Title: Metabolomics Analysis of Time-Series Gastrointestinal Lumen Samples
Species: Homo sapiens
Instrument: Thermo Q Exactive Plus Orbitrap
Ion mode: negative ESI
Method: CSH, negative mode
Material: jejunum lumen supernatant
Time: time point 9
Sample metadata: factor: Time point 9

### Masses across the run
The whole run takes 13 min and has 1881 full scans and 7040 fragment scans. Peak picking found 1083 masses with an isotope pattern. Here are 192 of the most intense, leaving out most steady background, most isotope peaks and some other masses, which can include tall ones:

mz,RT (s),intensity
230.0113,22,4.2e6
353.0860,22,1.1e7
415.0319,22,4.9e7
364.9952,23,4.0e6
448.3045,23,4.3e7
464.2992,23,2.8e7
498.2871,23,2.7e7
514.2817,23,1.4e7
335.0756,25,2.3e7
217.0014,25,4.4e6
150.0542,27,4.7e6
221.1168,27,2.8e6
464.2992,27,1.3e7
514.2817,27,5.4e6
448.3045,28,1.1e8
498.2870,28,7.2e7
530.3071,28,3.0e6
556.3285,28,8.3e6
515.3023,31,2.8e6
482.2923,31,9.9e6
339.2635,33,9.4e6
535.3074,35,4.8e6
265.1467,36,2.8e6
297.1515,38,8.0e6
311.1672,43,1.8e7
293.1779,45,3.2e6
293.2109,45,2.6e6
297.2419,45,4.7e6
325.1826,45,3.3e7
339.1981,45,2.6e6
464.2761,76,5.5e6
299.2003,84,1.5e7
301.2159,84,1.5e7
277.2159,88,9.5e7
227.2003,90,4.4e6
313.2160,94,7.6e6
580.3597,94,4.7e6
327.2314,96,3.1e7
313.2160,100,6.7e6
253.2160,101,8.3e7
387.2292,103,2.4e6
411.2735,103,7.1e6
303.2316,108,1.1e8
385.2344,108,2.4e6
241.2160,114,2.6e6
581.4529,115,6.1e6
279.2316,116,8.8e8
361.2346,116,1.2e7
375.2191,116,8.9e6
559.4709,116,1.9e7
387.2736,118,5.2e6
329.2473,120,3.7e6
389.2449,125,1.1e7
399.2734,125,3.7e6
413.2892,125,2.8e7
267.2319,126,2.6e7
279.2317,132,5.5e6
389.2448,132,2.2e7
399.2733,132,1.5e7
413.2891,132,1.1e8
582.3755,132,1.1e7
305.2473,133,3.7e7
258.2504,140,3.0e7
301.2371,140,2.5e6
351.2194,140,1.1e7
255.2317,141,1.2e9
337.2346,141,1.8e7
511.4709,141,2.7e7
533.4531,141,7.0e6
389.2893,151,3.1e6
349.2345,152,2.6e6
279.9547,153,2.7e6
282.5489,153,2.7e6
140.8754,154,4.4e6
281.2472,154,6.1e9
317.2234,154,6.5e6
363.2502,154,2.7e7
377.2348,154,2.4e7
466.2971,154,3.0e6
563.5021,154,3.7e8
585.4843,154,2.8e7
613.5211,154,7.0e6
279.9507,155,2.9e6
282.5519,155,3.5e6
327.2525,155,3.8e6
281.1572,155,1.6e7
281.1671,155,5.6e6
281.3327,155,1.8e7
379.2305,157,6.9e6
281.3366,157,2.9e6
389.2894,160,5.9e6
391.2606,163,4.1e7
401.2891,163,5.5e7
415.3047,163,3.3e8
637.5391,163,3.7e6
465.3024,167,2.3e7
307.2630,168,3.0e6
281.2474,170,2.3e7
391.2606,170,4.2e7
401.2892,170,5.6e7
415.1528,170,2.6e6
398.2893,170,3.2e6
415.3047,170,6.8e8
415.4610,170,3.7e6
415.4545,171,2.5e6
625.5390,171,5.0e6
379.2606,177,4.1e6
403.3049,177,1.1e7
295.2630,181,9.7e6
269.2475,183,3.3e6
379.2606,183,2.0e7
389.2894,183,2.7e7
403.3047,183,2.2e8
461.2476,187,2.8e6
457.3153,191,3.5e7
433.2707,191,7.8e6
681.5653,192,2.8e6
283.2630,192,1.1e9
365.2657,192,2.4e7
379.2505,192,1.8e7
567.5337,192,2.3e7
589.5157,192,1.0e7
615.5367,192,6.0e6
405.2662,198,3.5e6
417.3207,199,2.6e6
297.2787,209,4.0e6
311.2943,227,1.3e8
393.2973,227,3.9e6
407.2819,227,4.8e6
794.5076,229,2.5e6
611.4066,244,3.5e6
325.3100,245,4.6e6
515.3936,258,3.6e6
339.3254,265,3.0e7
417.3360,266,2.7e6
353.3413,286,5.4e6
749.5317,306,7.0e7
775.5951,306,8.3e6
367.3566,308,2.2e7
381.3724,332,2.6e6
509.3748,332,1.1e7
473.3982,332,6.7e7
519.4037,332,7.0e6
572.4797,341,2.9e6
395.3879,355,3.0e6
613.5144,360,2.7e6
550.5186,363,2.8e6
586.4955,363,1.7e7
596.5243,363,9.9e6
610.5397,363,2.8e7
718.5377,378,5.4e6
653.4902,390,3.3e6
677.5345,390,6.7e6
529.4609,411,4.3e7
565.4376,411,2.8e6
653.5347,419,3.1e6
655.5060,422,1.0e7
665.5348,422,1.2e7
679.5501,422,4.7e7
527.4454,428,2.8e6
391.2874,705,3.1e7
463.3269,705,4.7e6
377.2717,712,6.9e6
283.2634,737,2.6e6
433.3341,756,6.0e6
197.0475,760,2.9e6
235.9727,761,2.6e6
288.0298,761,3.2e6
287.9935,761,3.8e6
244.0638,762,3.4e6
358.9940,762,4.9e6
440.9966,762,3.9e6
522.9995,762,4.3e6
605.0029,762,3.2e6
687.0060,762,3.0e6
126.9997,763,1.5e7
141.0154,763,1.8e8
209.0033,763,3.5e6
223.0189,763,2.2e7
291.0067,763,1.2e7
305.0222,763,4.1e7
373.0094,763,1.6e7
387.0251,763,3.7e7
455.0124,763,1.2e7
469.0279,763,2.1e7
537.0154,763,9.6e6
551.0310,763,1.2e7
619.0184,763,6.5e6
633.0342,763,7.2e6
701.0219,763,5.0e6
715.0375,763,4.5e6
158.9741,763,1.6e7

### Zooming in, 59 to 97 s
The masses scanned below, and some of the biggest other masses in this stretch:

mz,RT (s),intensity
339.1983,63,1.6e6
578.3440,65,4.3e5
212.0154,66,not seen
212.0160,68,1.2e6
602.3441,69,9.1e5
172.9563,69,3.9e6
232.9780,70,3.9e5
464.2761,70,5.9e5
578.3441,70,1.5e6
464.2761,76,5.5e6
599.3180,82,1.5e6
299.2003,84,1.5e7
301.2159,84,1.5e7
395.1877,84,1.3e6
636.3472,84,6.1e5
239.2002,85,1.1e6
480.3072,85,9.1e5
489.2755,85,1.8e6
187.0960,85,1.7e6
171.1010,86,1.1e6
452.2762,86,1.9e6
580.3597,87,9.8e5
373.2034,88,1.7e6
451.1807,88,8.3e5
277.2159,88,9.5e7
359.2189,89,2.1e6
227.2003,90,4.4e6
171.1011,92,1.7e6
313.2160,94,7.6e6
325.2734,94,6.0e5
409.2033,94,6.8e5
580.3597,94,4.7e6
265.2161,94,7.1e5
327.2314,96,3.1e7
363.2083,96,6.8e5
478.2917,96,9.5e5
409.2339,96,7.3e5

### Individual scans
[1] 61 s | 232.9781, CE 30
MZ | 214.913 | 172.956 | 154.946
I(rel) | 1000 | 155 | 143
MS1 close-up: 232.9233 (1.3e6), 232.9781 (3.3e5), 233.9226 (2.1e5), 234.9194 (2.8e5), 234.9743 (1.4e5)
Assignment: Likely inorganic or metal-containing ion. The spectrum may be mixed.

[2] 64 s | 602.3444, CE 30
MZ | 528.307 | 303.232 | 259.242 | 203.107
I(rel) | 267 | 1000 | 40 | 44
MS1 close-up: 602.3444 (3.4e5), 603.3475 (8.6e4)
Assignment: Likely the lipid LPC 20:4 (C28H50NO7P, [M+CH3COO]-).
Annotated peaks: 203.107 C13H15O2-; 303.232 C20H31O2-; 528.307 C27H47NO7P- (loss of C3H6O2)

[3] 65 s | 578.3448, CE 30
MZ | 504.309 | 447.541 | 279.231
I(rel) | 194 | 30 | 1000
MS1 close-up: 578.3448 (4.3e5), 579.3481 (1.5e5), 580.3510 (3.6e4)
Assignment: A weak lead: LPC 18:2, C26H50NO7P, [M+CH3COO]-. A better scan would help confirm this.
Annotated peaks: 279.231 C18H31O2-; 504.309 C25H47NO7P- (loss of C3H6O2)

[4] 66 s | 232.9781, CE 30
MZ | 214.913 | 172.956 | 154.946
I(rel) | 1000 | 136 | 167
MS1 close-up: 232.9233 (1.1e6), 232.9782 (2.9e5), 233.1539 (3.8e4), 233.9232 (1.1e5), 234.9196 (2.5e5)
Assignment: Likely inorganic or metal-containing ion. The spectrum may be mixed.

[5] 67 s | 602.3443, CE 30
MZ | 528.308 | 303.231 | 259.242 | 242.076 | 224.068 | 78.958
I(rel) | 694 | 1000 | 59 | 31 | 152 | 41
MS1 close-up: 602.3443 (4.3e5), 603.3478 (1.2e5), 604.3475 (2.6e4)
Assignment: Ion formula probably C30H53NO9P-. Likely class: Glycerophospholipids.
Annotated peaks: 78.958 O3P-; 224.068 C7H15NO5P-; 259.242 C19H31-; 303.231 C20H31O2-; 528.308 C27H47NO7P- (loss of C3H6O2)

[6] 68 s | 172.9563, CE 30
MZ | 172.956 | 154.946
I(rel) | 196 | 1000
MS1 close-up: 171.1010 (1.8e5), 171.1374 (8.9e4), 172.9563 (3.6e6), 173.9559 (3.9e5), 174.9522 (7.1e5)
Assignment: Ion formula probably C7H3Cl2O-. Possibly formed in the source.

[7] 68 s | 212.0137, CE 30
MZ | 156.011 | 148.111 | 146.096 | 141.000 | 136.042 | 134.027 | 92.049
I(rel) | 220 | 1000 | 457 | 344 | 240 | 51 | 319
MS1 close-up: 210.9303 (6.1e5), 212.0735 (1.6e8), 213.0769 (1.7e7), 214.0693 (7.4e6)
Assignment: Unassigned.

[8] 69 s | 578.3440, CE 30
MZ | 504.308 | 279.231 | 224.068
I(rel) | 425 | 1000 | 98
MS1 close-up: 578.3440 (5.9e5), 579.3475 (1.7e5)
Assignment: Likely the lipid LPC 18:2 (C26H50NO7P, [M+CH3COO]-).
Annotated peaks: 224.068 C7H15NO5P-; 279.231 C18H31O2-; 504.308 C25H47NO7P- (loss of C3H6O2)

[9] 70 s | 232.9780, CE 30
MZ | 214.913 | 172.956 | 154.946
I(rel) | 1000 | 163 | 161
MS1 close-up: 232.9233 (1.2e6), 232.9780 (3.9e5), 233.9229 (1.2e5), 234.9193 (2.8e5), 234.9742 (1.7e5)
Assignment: Likely inorganic or metal-containing ion. The spectrum may be mixed.

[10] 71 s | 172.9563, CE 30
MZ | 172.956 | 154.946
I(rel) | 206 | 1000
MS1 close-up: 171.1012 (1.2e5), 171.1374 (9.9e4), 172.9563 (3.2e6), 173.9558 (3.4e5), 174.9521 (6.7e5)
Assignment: Ion formula probably C7H3Cl2O-. Possibly formed in the source.

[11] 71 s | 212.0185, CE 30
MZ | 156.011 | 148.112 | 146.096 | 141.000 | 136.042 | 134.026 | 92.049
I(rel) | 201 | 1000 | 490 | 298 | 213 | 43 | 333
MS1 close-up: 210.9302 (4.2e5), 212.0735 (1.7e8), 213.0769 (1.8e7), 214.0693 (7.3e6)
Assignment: No annotation. The spectrum may be mixed.

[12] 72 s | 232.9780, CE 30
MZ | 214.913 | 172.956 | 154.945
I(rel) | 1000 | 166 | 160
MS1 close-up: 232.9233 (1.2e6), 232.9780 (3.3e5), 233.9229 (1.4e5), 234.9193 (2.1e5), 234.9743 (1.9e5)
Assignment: Likely inorganic or metal-containing ion. The spectrum may be mixed.

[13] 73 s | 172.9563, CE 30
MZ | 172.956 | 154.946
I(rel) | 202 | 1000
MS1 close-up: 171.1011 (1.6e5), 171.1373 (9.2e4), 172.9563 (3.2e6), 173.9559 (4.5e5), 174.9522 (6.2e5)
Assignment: Ion formula probably C7H3Cl2O-. Possibly formed in the source.

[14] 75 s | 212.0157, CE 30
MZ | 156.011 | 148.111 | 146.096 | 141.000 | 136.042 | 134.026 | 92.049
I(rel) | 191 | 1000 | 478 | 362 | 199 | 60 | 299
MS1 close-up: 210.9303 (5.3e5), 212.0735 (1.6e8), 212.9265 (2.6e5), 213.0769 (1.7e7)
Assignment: Not annotated. The spectrum may be mixed.

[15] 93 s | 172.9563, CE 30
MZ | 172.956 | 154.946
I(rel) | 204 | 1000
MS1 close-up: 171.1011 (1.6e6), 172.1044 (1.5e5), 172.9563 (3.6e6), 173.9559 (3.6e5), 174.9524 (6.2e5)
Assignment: Ion formula probably C7H3Cl2O-. Possibly formed in the source.

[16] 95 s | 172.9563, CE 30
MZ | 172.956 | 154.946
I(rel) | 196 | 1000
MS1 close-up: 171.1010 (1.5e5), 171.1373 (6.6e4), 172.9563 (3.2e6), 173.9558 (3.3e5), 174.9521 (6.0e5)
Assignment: Ion formula probably C7H3Cl2O-. Possibly formed in the source.

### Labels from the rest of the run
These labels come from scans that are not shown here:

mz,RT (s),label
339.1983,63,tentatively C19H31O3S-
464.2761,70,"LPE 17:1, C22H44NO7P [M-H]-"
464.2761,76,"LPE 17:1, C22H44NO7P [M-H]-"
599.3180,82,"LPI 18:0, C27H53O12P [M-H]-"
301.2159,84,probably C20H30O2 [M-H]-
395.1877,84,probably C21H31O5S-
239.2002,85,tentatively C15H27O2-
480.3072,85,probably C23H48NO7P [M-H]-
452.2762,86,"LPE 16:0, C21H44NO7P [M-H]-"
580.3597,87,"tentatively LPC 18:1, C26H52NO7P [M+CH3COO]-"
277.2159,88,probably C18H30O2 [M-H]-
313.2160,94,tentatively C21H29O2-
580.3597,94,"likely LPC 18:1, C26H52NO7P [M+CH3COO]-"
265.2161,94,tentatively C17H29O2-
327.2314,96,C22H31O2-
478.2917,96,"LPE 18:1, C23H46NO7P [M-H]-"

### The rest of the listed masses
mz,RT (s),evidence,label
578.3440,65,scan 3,"tentatively LPC 18:2, C26H50NO7P [M+CH3COO]-"
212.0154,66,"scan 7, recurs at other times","no label (perhaps background, or a peak's tail)"
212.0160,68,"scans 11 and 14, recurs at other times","no label (perhaps background, or a peak's tail)"
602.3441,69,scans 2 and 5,"likely LPC 20:4, C28H50NO7P [M+CH3COO]-"
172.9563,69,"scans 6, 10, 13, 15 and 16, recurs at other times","tentatively C7H3Cl2O- (perhaps background, or a peak's tail)"
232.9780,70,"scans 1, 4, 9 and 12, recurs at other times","probably an inorganic or metal-containing ion (perhaps background, or a peak's tail)"
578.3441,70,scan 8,"likely LPC 18:2, C26H50NO7P [M+CH3COO]-"
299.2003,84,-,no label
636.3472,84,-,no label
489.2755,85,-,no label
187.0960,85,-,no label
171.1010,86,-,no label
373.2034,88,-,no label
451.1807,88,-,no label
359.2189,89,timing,probably [M-H+CH3COONa]- of the molecule that gives 277.2159 (C18H30O2)
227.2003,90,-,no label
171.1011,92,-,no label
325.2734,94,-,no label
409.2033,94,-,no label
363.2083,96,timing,probably [M+Cl]- of the molecule that gives 327.2314 (C22H32O2)
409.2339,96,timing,probably [M-H+CH3COONa]- of the molecule that gives 327.2314 (C22H32O2)

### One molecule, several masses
- At 88 s, 2 masses probably come from one molecule, C18H30O2: 277.2159 [M-H]- and 359.2189 [M-H+CH3COONa]-.
- At 96 s, 3 masses probably come from one molecule, C22H32O2: 327.2314 [M-H]-, 363.2083 [M+Cl]- and 409.2339 [M-H+CH3COONa]-.